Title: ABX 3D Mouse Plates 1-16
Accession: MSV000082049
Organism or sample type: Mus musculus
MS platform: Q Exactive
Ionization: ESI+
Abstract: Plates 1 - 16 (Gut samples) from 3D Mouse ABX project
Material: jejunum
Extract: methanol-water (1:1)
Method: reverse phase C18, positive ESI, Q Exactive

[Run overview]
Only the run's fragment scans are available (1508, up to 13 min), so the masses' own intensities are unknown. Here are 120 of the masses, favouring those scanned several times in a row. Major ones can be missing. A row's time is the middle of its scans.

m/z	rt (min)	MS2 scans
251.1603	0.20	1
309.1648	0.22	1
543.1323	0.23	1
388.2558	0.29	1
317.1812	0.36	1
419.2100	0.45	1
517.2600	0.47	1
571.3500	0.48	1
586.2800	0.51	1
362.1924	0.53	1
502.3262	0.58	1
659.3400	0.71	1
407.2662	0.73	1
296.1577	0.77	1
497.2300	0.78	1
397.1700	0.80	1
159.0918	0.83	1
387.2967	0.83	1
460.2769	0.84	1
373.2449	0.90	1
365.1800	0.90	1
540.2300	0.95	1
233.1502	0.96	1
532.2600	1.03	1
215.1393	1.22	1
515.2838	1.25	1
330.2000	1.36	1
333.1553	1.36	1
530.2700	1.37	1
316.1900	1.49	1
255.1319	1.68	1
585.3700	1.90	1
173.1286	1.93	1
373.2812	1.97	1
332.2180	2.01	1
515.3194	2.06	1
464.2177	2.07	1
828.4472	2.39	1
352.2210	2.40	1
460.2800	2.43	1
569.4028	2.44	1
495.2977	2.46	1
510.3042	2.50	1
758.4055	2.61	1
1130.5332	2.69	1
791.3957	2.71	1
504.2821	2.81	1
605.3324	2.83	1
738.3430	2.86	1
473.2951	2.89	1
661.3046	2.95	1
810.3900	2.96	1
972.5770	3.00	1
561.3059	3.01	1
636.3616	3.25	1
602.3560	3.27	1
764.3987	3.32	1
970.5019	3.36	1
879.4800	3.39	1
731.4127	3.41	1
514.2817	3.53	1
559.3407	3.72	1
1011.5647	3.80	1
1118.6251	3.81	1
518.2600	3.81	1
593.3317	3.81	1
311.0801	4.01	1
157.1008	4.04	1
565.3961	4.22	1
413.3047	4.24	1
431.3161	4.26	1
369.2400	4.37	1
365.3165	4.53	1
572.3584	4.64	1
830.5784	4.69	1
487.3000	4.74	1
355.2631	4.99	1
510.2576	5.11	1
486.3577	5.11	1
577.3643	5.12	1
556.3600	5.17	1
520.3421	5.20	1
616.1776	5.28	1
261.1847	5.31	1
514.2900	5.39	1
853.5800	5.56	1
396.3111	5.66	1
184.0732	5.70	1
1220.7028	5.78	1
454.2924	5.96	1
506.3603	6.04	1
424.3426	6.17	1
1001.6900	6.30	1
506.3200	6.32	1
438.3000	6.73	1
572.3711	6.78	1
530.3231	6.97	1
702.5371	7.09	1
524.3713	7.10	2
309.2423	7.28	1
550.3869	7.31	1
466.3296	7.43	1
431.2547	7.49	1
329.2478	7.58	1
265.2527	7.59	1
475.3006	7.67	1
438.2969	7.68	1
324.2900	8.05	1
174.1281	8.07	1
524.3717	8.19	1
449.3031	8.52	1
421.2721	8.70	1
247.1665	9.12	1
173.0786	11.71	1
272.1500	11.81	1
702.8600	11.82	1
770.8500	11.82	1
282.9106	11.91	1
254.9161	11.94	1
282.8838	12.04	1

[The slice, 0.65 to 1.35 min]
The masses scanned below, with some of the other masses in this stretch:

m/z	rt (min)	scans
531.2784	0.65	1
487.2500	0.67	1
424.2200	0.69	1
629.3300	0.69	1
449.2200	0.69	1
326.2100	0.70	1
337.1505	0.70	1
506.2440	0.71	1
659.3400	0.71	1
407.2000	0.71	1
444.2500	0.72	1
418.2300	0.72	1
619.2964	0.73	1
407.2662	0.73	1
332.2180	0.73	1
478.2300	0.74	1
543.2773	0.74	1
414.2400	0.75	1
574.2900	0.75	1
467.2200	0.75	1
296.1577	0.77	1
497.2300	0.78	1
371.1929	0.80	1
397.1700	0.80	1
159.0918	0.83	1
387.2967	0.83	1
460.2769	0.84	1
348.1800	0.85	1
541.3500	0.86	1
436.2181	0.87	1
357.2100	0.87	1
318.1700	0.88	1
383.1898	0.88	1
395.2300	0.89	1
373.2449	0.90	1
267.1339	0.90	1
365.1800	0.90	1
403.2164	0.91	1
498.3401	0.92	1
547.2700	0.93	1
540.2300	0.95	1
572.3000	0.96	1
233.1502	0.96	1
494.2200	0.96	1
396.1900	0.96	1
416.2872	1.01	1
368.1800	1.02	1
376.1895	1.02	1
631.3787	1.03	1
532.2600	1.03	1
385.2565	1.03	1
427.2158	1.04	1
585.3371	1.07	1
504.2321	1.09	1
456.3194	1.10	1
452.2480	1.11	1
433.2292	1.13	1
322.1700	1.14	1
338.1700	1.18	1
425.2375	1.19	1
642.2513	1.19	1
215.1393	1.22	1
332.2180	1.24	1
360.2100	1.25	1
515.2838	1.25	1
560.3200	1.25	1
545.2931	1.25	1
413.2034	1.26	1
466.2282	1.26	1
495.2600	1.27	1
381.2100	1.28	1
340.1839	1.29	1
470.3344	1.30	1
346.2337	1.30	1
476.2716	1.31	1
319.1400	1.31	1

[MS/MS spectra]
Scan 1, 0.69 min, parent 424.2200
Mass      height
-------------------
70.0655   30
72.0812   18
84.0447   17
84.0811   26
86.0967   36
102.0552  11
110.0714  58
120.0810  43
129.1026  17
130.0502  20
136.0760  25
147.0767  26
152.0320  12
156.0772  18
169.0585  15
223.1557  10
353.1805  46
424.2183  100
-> Small ions: 156.0772 C6H10N3O2+, 147.0767 C5H11N2O3+, 136.0760 C8H10NO+, 130.0502 C5H8NO3+, 120.0810 C8H10N+, 110.0714 C5H8N3+, 102.0552 C4H8NO2+, 86.0967 C5H12N+, 84.0811 C5H10N+, 84.0447 C4H6NO+, 72.0812 C4H10N+, 70.0655 C4H8N+. Often a marker: 136.0760 (tyrosine immonium), 120.0810 (phenylalanine immonium), 110.0714 (histidine immonium); isomers are possible.

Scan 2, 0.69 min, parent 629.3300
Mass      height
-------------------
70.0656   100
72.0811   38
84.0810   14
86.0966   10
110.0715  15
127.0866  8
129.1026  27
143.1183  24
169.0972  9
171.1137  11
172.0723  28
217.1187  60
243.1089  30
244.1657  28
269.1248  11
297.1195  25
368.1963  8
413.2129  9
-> Small ions: 169.0972 C8H13N2O2+, 143.1183 C7H15N2O+, 127.0866 C6H11N2O+, 110.0715 C5H8N3+, 86.0966 C5H12N+, 84.0810 C5H10N+, 72.0811 C4H10N+, 70.0656 C4H8N+. Often a marker: 110.0715 (histidine immonium), 70.0656 (proline immonium); isomers are possible.

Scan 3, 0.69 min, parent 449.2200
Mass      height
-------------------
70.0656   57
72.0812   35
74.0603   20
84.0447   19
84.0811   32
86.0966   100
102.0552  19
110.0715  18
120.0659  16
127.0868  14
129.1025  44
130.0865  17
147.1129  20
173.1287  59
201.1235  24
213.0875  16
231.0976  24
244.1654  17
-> Small ions: 173.1287 C8H17N2O2+, 147.1129 C6H15N2O2+, 130.0865 C6H12NO2+, 127.0868 C6H11N2O+, 120.0659 C4H10NO3+, 110.0715 C5H8N3+, 102.0552 C4H8NO2+, 86.0966 C5H12N+, 84.0811 C5H10N+, 84.0447 C4H6NO+, 74.0603 C3H8NO+, 72.0812 C4H10N+, 70.0656 C4H8N+. Often a marker: 110.0715 (histidine immonium), 86.0966 (leucine or isoleucine immonium), 84.0811 (lysine or pipecolate immonium); isomers are possible.

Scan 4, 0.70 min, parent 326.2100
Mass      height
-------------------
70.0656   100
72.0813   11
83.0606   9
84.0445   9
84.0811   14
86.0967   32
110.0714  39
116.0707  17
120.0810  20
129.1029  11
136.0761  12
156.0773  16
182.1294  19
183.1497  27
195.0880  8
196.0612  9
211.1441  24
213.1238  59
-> Ion C16H28N3O4+, likely [M+H]+ of C16H27N3O4; structure open. (p = 0.75).
Annotated peaks:
70.0656 C4H8N+
72.0813 C4H10N+
83.0606 C4H7N2+
84.0445 C4H6NO+
84.0811 C5H10N+
86.0967 C5H12N+
110.0714 C5H8N3+
116.0707 C5H10NO2+
120.0810 C8H10N+
136.0761 C8H10NO+
156.0773 C6H10N3O2+
182.1294 C9H16N3O+
183.1497 C10H19N2O+
196.0612 C9H10NO4+
211.1441 C11H19N2O2+
213.1238 C10H17N2O3+
Possible structures for C16H27N3O4 [M+H]+ (probability):
Ile-Pro-Pro, CCC(C)C(N)C(=O)N1CCCC1C(=O)N1CCCC1C(=O)O (0.11)
Leu-Pro-Pro, CC(C)CC(N)C(=O)N1CCCC1C(=O)N1CCCC1C(=O)O (0.09)
something else (0.80)

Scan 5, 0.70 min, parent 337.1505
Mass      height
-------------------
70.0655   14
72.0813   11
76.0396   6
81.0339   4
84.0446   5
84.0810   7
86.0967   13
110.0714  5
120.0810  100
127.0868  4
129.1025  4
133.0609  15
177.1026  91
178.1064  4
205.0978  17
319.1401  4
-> [M+H]+ of C15H20N4O5; a weak lead is NCC(=O)NC(Cc1ccccc1)C(=O)NCC(=O)NCC(=O)O or something close to it. (p = 0.52). Likely class: Polypeptides.
Annotated peaks:
70.0655 C4H8N+
72.0813 C4H10N+
76.0396 C2H6NO2+
81.0339 C5H5O+
84.0446 C4H6NO+
84.0810 C5H10N+
86.0967 C5H12N+
110.0714 C5H8N3+
120.0810 C8H10N+
133.0609 C4H9N2O3+
177.1026 C10H13N2O+
205.0978 C11H13N2O2+

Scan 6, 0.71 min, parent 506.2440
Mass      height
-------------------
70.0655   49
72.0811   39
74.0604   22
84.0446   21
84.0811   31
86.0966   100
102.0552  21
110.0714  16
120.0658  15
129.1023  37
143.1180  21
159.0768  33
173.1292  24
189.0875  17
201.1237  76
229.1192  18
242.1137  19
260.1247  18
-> Ion formula probably C20H36N5O10+. (p = 0.65).
Annotated peaks:
70.0655 C4H8N+
72.0811 C4H10N+
74.0604 C3H8NO+
84.0446 C4H6NO+
84.0811 C5H10N+
86.0966 C5H12N+
102.0552 C4H8NO2+
110.0714 C5H8N3+
120.0658 C4H10NO3+
143.1180 C7H15N2O+
159.0768 C6H11N2O3+
173.1292 C8H17N2O2+
189.0875 C7H13N2O4+
201.1237 C9H17N2O3+
229.1192 C10H17N2O4+
242.1137 C10H16N3O4+
260.1247 C10H18N3O5+

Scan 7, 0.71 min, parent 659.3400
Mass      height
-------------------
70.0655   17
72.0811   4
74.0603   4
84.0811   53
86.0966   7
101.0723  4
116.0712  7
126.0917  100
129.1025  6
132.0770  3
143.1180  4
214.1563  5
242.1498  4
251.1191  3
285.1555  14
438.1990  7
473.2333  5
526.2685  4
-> Ion C27H47N8O11+, likely [M+H]+ of C27H46N8O11; structure open. (p = 0.93). Likely class: Polypeptides.
Annotated peaks:
70.0655 C4H8N+
72.0811 C4H10N+
84.0811 C5H10N+
86.0966 C5H12N+
116.0712 C5H10NO2+
126.0917 C7H12NO+
242.1498 C11H20N3O3+

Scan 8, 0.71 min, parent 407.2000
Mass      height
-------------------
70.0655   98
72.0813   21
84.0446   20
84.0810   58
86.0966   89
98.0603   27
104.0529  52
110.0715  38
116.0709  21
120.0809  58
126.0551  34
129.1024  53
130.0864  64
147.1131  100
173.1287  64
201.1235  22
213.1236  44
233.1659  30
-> Formula candidates: C21H31N2O4S+, score 0.68. If right, neutral C21H30N2O4S, [M+H]+. Assuming C21H31N2O4S+: fragment formulas: 233.1659 C14H21N2O+, 213.1236 C10H17N2O3+, 201.1235 C9H17N2O3+, 173.1287 C8H17N2O2+, 147.1131 C6H15N2O2+, 130.0864 C6H12NO2+, 126.0551 C6H8NO2+, 120.0809 C8H10N+, 116.0709 C5H10NO2+, 104.0529 C4H10NS+, 98.0603 C5H8NO+, 86.0966 C5H12N+, 84.0810 C5H10N+, 84.0446 C4H6NO+, 72.0813 C4H10N+, 70.0655 C4H8N+.

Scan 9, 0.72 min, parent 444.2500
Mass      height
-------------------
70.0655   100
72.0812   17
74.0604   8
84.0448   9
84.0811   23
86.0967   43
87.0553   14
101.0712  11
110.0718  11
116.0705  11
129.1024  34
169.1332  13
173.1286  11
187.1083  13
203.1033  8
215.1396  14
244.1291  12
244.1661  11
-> Formula candidates: C24H34N3O5+, score 0.52. If right, neutral C24H33N3O5, [M+H]+. Assuming C24H34N3O5+: assigned product ions: 244.1661 C11H22N3O3+, 244.1291 C10H18N3O4+, 215.1396 C10H19N2O3+, 203.1033 C8H15N2O4+, 187.1083 C8H15N2O3+, 173.1286 C8H17N2O2+, 169.1332 C9H17N2O+, 116.0705 C5H10NO2+, 110.0718 C5H8N3+, 101.0712 C4H9N2O+, 87.0553 C3H7N2O+, 86.0967 C5H12N+, 84.0811 C5H10N+, 84.0448 C4H6NO+, 74.0604 C3H8NO+, 72.0812 C4H10N+, 70.0655 C4H8N+.

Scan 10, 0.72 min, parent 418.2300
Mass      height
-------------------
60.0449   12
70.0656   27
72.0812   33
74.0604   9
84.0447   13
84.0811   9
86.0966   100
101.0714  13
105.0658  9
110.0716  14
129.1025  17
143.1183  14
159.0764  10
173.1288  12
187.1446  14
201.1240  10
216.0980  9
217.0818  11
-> Ion formula probably C17H32N5O7+. This ion alone may not settle the call. (p = 0.75).
Annotated peaks:
60.0449 C2H6NO+
70.0656 C4H8N+
72.0812 C4H10N+
74.0604 C3H8NO+
84.0447 C4H6NO+
84.0811 C5H10N+
86.0966 C5H12N+
101.0714 C4H9N2O+
105.0658 C3H9N2O2+
110.0716 C5H8N3+
143.1183 C7H15N2O+
159.0764 C6H11N2O3+
173.1288 C8H17N2O2+
187.1446 C9H19N2O2+
201.1240 C9H17N2O3+
216.0980 C8H14N3O4+
217.0818 C8H13N2O5+

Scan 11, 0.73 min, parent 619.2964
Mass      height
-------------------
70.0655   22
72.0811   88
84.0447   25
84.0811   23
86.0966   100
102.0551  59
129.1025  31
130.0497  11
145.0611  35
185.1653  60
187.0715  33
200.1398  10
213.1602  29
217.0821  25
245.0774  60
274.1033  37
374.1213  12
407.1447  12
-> Ion formula probably C25H43N6O12+. This scan alone may not settle the call. (p = 0.71).
Annotated peaks:
70.0655 C4H8N+
72.0811 C4H10N+
84.0447 C4H6NO+
84.0811 C5H10N+
86.0966 C5H12N+
102.0551 C4H8NO2+
130.0497 C5H8NO3+
145.0611 C5H9N2O3+
185.1653 C10H21N2O+
187.0715 C7H11N2O4+
200.1398 C9H18N3O2+
213.1602 C11H21N2O2+
217.0821 C8H13N2O5+
274.1033 C10H16N3O6+

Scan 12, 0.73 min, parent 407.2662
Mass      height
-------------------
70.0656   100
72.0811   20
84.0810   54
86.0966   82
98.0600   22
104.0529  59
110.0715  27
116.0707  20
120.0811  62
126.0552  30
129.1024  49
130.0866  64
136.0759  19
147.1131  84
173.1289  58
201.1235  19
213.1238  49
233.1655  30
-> Ion C21H35N4O4+, likely [M+H]+ of C21H34N4O4; structure open. (p = 0.96). Likely class: Polypeptides.
Annotated peaks:
70.0656 C4H8N+
72.0811 C4H10N+
84.0810 C5H10N+
86.0966 C5H12N+
98.0600 C5H8NO+
110.0715 C5H8N3+
116.0707 C5H10NO2+
120.0811 C8H10N+
126.0552 C6H8NO2+
130.0866 C6H12NO2+
136.0759 C8H10NO+
147.1131 C6H15N2O2+
173.1289 C8H17N2O2+
201.1235 C9H17N2O3+
213.1238 C10H17N2O3+
233.1655 C14H21N2O+
Possible structures for C21H34N4O4 [M+H]+ (probability):
phenylalanylleucyllysine, CC(C)CC(NC(=O)C(N)Cc1ccccc1)C(=O)NC(CCCCN)C(=O)O (0.19)
FIK, CCC(C)C(NC(=O)C(N)Cc1ccccc1)C(=O)NC(CCCCN)C(=O)O (0.13)
leucylphenylalanyllysine, CC(C)CC(N)C(=O)NC(Cc1ccccc1)C(=O)NC(CCCCN)C(=O)O (0.03)
something else (0.65)

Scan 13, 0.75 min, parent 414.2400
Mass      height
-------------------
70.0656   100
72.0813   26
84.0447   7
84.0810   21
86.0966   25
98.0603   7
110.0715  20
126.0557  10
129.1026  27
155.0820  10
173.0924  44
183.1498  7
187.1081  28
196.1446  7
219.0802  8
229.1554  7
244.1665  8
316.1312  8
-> Small ions: 173.0924 C7H13N2O3+, 155.0820 C7H11N2O2+, 126.0557 C6H8NO2+, 110.0715 C5H8N3+, 98.0603 C5H8NO+, 86.0966 C5H12N+, 84.0810 C5H10N+, 84.0447 C4H6NO+, 72.0813 C4H10N+, 70.0656 C4H8N+. Often a marker: 110.0715 (histidine immonium), 86.0966 (leucine or isoleucine immonium), 84.0810 (lysine or pipecolate immonium); isomers are possible. Formula candidates: C23H32N3O4+, score 0.10.

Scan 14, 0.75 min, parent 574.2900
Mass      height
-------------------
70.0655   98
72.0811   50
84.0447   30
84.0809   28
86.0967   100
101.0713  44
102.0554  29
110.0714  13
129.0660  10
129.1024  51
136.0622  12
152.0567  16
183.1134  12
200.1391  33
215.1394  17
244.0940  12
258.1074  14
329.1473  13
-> Small ions: 136.0622 C5H6N5+, 129.0660 C5H9N2O2+, 110.0714 C5H8N3+, 102.0554 C4H8NO2+, 101.0713 C4H9N2O+, 86.0967 C5H12N+, 84.0809 C5H10N+, 84.0447 C4H6NO+, 72.0811 C4H10N+, 70.0655 C4H8N+. Often a marker: 86.0967 (leucine or isoleucine immonium), 84.0809 (lysine or pipecolate immonium), 84.0447 (glutamate or glutamine fragment); isomers are possible.

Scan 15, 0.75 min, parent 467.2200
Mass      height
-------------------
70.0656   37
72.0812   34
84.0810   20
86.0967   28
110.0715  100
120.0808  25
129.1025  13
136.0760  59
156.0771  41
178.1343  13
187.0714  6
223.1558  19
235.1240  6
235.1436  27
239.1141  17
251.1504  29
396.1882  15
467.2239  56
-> Small ions: 156.0771 C6H10N3O2+, 136.0760 C8H10NO+, 120.0808 C8H10N+, 110.0715 C5H8N3+, 86.0967 C5H12N+, 84.0810 C5H10N+, 72.0812 C4H10N+, 70.0656 C4H8N+. Often a marker: 136.0760 (tyrosine immonium), 120.0808 (phenylalanine immonium), 110.0715 (histidine immonium); isomers are possible.

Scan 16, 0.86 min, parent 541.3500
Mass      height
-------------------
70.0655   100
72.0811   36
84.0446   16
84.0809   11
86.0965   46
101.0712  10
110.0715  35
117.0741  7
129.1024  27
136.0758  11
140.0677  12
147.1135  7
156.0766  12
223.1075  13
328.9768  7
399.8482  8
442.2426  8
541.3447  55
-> Small ions: 156.0766 C6H10N3O2+, 147.1135 C6H15N2O2+, 136.0758 C8H10NO+, 110.0715 C5H8N3+, 101.0712 C4H9N2O+, 86.0965 C5H12N+, 84.0809 C5H10N+, 84.0446 C4H6NO+, 72.0811 C4H10N+, 70.0655 C4H8N+. Often a marker: 110.0715 (histidine immonium), 86.0965 (leucine or isoleucine immonium), 84.0446 (glutamate or glutamine fragment); isomers are possible. Formula candidates: C29H45N6O4+, score 0.10.

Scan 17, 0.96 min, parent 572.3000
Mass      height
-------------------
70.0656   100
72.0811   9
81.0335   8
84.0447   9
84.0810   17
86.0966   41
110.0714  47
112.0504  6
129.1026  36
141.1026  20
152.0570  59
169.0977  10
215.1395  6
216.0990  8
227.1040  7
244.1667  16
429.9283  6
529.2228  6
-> Small ions: 169.0977 C8H13N2O2+, 141.1026 C7H13N2O+, 112.0504 C4H6N3O+, 110.0714 C5H8N3+, 86.0966 C5H12N+, 84.0810 C5H10N+, 84.0447 C4H6NO+, 81.0335 C5H5O+, 72.0811 C4H10N+, 70.0656 C4H8N+. Often a marker: 110.0714 (histidine immonium), 86.0966 (leucine or isoleucine immonium), 84.0810 (lysine or pipecolate immonium); isomers are possible.

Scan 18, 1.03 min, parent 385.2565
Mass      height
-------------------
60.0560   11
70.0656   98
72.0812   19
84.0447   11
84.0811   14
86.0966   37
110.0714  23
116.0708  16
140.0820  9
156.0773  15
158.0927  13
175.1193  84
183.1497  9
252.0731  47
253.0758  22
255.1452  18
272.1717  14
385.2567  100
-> Ion C17H33N6O4+, likely [M+H]+ of C17H32N6O4; structure open. (p = 0.96). Likely class: Polypeptides.
Annotated peaks:
70.0656 C4H8N+
72.0812 C4H10N+
84.0447 C4H6NO+
84.0811 C5H10N+
86.0966 C5H12N+
110.0714 C5H8N3+
116.0708 C5H10NO2+
140.0820 C6H10N3O+
156.0773 C6H10N3O2+
158.0927 C6H12N3O2+
175.1193 C6H15N4O2+
183.1497 C10H19N2O+
255.1452 C11H19N4O3+
272.1717 C11H22N5O3+
385.2567 C17H33N6O4+ precursor
Possible structures for C17H32N6O4 [M+H]+ (probability):
leucylprolylarginine, CC(C)CC(N)C(=O)N1CCCC1C(=O)NC(CCCN=C(N)N)C(=O)O (0.18)
Ile-Pro-Arg, CCC(C)C(N)C(=O)N1CCCC1C(=O)NC(CCCN=C(N)N)C(=O)O (0.12)
something else (0.70)

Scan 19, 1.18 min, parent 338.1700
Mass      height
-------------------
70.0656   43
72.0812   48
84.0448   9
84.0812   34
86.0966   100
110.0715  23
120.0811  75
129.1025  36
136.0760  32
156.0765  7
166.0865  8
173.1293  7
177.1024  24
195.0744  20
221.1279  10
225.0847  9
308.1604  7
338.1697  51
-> Ion C16H24N3O5+, likely [M+H]+ of C16H23N3O5; structure open. (p = 0.90).
Annotated peaks:
70.0656 C4H8N+
72.0812 C4H10N+
84.0448 C4H6NO+
84.0812 C5H10N+
86.0966 C5H12N+
110.0715 C5H8N3+
120.0811 C8H10N+
136.0760 C8H10NO+
156.0765 C6H10N3O2+
166.0865 C9H12NO2+
173.1293 C8H17N2O2+
177.1024 C10H13N2O+
221.1279 C12H17N2O2+
308.1604 C15H22N3O4+ loss of CH2O
338.1697 C16H24N3O5+ precursor

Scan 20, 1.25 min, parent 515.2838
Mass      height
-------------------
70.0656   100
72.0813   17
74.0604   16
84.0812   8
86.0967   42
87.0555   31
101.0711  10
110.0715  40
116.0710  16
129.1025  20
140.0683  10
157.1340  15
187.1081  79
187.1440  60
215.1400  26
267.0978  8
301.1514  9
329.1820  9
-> Small ions: 157.1340 C8H17N2O+, 116.0710 C5H10NO2+, 110.0715 C5H8N3+, 101.0711 C4H9N2O+, 87.0555 C3H7N2O+, 86.0967 C5H12N+, 84.0812 C5H10N+, 74.0604 C3H8NO+, 72.0813 C4H10N+, 70.0656 C4H8N+. Often a marker: 110.0715 (histidine immonium), 86.0967 (leucine or isoleucine immonium), 70.0656 (proline immonium); isomers are possible.

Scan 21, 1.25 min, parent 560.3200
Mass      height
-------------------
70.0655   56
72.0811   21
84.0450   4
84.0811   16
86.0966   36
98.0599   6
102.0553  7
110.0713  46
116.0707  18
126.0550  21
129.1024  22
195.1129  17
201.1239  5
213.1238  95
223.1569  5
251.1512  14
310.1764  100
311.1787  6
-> Ion C27H42N7O6+, likely [M+H]+ of C27H41N7O6; structure open. (p = 0.80).
Annotated peaks:
70.0655 C4H8N+
72.0811 C4H10N+
84.0450 C4H6NO+
84.0811 C5H10N+
86.0966 C5H12N+
98.0599 C5H8NO+
102.0553 C4H8NO2+
110.0713 C5H8N3+
116.0707 C5H10NO2+
126.0550 C6H8NO2+
195.1129 C10H15N2O2+
201.1239 C9H17N2O3+
213.1238 C10H17N2O3+
251.1512 C12H19N4O2+
310.1764 C15H24N3O4+

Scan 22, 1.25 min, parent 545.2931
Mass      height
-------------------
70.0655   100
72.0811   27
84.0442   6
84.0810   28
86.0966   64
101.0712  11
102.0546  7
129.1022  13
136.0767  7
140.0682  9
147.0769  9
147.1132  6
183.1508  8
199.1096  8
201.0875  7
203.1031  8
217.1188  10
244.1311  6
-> Ion formula probably C23H41N6O9+. This ion alone may not settle the call. (p = 0.59).
Annotated peaks:
70.0655 C4H8N+
72.0811 C4H10N+
84.0442 C4H6NO+
84.0810 C5H10N+
86.0966 C5H12N+
101.0712 C4H9N2O+
102.0546 C4H8NO2+
136.0767 C8H10NO+
147.0769 C5H11N2O3+
147.1132 C6H15N2O2+
201.0875 C8H13N2O4+
203.1031 C8H15N2O4+
217.1188 C9H17N2O4+

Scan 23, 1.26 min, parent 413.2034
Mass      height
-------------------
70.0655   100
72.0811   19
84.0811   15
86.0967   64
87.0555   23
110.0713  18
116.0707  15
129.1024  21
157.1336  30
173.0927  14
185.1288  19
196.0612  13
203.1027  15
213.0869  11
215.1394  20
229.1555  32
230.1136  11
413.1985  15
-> Ion formula probably C18H29N4O7+. This ion alone may not settle the call. (p = 0.62).
Annotated peaks:
70.0655 C4H8N+
72.0811 C4H10N+
84.0811 C5H10N+
86.0967 C5H12N+
87.0555 C3H7N2O+
110.0713 C5H8N3+
116.0707 C5H10NO2+
157.1336 C8H17N2O+
173.0927 C7H13N2O3+
185.1288 C9H17N2O2+
196.0612 C9H10NO4+
203.1027 C8H15N2O4+
213.0869 C9H13N2O4+
215.1394 C10H19N2O3+
229.1555 C11H21N2O3+
230.1136 C9H16N3O4+

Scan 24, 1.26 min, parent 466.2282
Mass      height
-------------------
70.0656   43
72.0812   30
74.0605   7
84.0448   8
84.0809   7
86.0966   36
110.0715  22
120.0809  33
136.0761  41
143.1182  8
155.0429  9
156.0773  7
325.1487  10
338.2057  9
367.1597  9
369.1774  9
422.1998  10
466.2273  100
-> Ion C19H33N5NaO7+, likely [M+Na]+ of C19H33N5O7; structure open. This ion alone may not settle the call. (p = 0.86).
Annotated peaks:
70.0656 C4H8N+
72.0812 C4H10N+
74.0605 C3H8NO+
84.0448 C4H6NO+
84.0809 C5H10N+
86.0966 C5H12N+
110.0715 C5H8N3+
120.0809 C8H10N+
136.0761 C8H10NO+
143.1182 C7H15N2O+
155.0429 C4H8N2NaO3+
156.0773 C6H10N3O2+
325.1487 C12H22N4NaO5+
338.2057 C15H29N3NaO4+
367.1597 C14H24N4NaO6+ loss of C5H9NO
369.1774 C16H25N4O6+ loss of C3H8NNaO
422.1998 C17H29N5NaO6+ loss of C2H4O
466.2273 C19H33N5NaO7+ precursor

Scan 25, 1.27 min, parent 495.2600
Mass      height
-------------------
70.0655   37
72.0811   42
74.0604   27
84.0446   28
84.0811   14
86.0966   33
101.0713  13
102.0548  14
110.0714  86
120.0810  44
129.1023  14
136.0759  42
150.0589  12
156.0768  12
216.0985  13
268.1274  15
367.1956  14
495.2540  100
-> Small ions: 156.0768 C6H10N3O2+, 136.0759 C8H10NO+, 120.0810 C8H10N+, 110.0714 C5H8N3+, 102.0548 C4H8NO2+, 101.0713 C4H9N2O+, 86.0966 C5H12N+, 84.0811 C5H10N+, 84.0446 C4H6NO+, 74.0604 C3H8NO+, 72.0811 C4H10N+, 70.0655 C4H8N+. Often a marker: 136.0759 (tyrosine immonium), 120.0810 (phenylalanine immonium), 110.0714 (histidine immonium); isomers are possible.

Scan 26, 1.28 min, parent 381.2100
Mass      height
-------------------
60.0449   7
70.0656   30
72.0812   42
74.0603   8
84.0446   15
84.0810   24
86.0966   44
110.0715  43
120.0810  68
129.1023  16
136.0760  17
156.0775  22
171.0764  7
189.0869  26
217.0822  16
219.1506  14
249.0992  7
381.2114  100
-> Ion formula probably C16H30N4NaO5+. This ion alone may not settle the call. (p = 0.64).
Annotated peaks:
60.0449 C2H6NO+
70.0656 C4H8N+
72.0812 C4H10N+
74.0603 C3H8NO+
84.0446 C4H6NO+
84.0810 C5H10N+
86.0966 C5H12N+
110.0715 C5H8N3+
120.0810 C8H10N+
136.0760 C8H10NO+
156.0775 C6H10N3O2+
171.0764 C7H11N2O3+
189.0869 C7H13N2O4+
217.0822 C8H13N2O5+
381.2114 C16H30N4NaO5+ precursor

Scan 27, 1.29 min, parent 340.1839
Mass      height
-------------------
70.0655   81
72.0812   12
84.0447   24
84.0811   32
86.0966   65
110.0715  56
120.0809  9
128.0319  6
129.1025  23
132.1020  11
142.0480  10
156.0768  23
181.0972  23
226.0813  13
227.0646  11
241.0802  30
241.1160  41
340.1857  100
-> Ion C14H27N3NaO5+, likely [M+Na]+ of C14H27N3O5; structure open. This ion alone may not settle the call. (p = 0.90).
Annotated peaks:
70.0655 C4H8N+
72.0812 C4H10N+
84.0447 C4H6NO+
84.0811 C5H10N+
86.0966 C5H12N+
110.0715 C5H8N3+
120.0809 C8H10N+
128.0319 C3H7NNaO3+
132.1020 C6H14NO2+
142.0480 C4H9NNaO3+
156.0768 C6H10N3O2+
181.0972 C9H13N2O2+
227.0646 C7H12N2NaO5+
241.0802 C8H14N2NaO5+ loss of C6H13N
241.1160 C9H18N2NaO4+ loss of C5H9NO
340.1857 C14H27N3NaO5+ precursor

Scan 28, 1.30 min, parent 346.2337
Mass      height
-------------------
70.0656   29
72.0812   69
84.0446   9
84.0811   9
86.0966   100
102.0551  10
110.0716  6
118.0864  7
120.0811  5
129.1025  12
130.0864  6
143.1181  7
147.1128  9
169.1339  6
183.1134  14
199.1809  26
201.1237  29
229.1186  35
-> [M+H]+ of C16H31N3O5; a weak lead is Leu-Thr-Ile, CCC(C)C(NC(=O)C(NC(=O)C(N)CC(C)C)C(C)O)C(=O)O or something close to it. (p = 0.51). Likely class: Polypeptides.
Annotated peaks:
70.0656 C4H8N+
72.0812 C4H10N+
84.0446 C4H6NO+
84.0811 C5H10N+
86.0966 C5H12N+
102.0551 C4H8NO2+
110.0716 C5H8N3+
118.0864 C5H12NO2+
120.0811 C8H10N+
130.0864 C6H12NO2+
143.1181 C7H15N2O+
147.1128 C6H15N2O2+
169.1339 C9H17N2O+
183.1134 C9H15N2O2+
199.1809 C11H23N2O+
201.1237 C9H17N2O3+
229.1186 C10H17N2O4+

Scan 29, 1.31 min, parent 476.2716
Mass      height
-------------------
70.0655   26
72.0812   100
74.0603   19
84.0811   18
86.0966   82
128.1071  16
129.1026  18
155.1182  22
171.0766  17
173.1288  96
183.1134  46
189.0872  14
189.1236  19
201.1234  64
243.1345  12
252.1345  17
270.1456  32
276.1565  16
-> Ion formula probably C20H38N5O8+. (p = 0.58).
Annotated peaks:
70.0655 C4H8N+
72.0812 C4H10N+
74.0603 C3H8NO+
84.0811 C5H10N+
86.0966 C5H12N+
128.1071 C7H14NO+
155.1182 C8H15N2O+
171.0766 C7H11N2O3+
173.1288 C8H17N2O2+
183.1134 C9H15N2O2+
189.0872 C7H13N2O4+
189.1236 C8H17N2O3+
201.1234 C9H17N2O3+
243.1345 C11H19N2O4+
252.1345 C12H18N3O3+
270.1456 C12H20N3O4+
276.1565 C11H22N3O5+

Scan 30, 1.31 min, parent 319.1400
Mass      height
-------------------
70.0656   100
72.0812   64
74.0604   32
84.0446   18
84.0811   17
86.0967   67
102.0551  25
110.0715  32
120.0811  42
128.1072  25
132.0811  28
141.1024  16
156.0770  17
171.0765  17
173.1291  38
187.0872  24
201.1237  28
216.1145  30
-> [M+H]+ of C15H18N4O4; a weak lead is NCC(=O)NC(Cc1c[nH]c2ccccc12)C(=O)NCC(=O)O or something close to it. (p = 0.55).
Annotated peaks:
70.0656 C4H8N+
72.0812 C4H10N+
74.0604 C3H8NO+
84.0446 C4H6NO+
84.0811 C5H10N+
86.0967 C5H12N+
102.0551 C4H8NO2+
110.0715 C5H8N3+
120.0811 C8H10N+
128.1072 C7H14NO+
132.0811 C9H10N+
141.1024 C7H13N2O+
156.0770 C6H10N3O2+
171.0765 C7H11N2O3+
187.0872 C11H11N2O+

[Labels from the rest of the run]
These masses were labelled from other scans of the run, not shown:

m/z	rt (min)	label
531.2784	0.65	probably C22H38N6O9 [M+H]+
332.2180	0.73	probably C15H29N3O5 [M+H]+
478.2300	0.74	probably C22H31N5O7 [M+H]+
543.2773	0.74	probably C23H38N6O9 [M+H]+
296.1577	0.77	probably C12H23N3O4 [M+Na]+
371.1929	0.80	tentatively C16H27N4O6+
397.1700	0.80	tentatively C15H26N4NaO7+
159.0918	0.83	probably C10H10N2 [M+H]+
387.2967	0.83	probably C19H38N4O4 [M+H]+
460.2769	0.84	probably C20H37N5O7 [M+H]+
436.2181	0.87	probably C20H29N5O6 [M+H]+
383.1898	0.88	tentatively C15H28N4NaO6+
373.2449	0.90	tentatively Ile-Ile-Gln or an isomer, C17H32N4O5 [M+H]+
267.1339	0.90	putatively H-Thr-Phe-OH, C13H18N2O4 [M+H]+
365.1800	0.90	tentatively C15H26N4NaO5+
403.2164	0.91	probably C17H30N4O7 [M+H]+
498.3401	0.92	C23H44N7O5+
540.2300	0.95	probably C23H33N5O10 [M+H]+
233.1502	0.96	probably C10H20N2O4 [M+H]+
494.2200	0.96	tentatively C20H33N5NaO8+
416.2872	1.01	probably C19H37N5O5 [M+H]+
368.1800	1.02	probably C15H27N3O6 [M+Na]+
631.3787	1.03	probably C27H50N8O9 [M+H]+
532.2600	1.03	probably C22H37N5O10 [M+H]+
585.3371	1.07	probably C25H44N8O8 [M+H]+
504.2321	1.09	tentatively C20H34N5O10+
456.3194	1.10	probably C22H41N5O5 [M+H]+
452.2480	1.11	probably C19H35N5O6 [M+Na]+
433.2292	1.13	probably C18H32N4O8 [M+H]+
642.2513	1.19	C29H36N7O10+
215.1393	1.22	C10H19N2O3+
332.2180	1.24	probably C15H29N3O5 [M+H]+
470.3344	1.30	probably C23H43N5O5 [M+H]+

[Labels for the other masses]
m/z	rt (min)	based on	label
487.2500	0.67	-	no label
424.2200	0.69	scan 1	no label
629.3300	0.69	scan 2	no label
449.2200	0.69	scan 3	no label
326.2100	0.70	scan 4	probably C16H27N3O4 [M+H]+
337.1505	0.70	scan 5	tentatively NCC(=O)NC(Cc1ccccc1)C(=O)NCC(=O)NCC(=O)O or an isomer, C15H20N4O5 [M+H]+
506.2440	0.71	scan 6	tentatively C20H36N5O10+
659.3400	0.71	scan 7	probably C27H46N8O11 [M+H]+
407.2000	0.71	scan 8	no label
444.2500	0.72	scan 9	no label
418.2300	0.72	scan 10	tentatively C17H32N5O7+
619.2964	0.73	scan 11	tentatively C25H43N6O12+
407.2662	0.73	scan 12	probably C21H34N4O4 [M+H]+
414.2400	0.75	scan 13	no label
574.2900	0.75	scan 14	no label
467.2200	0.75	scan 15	no label
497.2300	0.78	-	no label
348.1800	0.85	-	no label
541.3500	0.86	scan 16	no label
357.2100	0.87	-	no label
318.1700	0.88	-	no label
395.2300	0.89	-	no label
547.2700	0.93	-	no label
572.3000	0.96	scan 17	no label
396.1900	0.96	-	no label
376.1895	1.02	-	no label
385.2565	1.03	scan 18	probably C17H32N6O4 [M+H]+
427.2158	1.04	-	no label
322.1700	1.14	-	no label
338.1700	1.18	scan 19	probably C16H23N3O5 [M+H]+
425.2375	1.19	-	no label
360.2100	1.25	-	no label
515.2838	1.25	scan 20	no label
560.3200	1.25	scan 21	probably C27H41N7O6 [M+H]+
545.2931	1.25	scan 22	tentatively C23H41N6O9+
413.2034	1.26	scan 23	tentatively C18H29N4O7+
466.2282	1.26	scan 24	probably C19H33N5O7 [M+Na]+
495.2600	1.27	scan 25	no label
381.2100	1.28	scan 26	tentatively C16H30N4NaO5+
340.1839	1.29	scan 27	probably C14H27N3O5 [M+Na]+
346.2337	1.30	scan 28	tentatively Leu-Thr-Ile or an isomer, C16H31N3O5 [M+H]+
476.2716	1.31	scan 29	tentatively C20H38N5O8+
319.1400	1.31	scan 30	tentatively NCC(=O)NC(Cc1c[nH]c2ccccc12)C(=O)NCC(=O)O or an isomer, C15H18N4O4 [M+H]+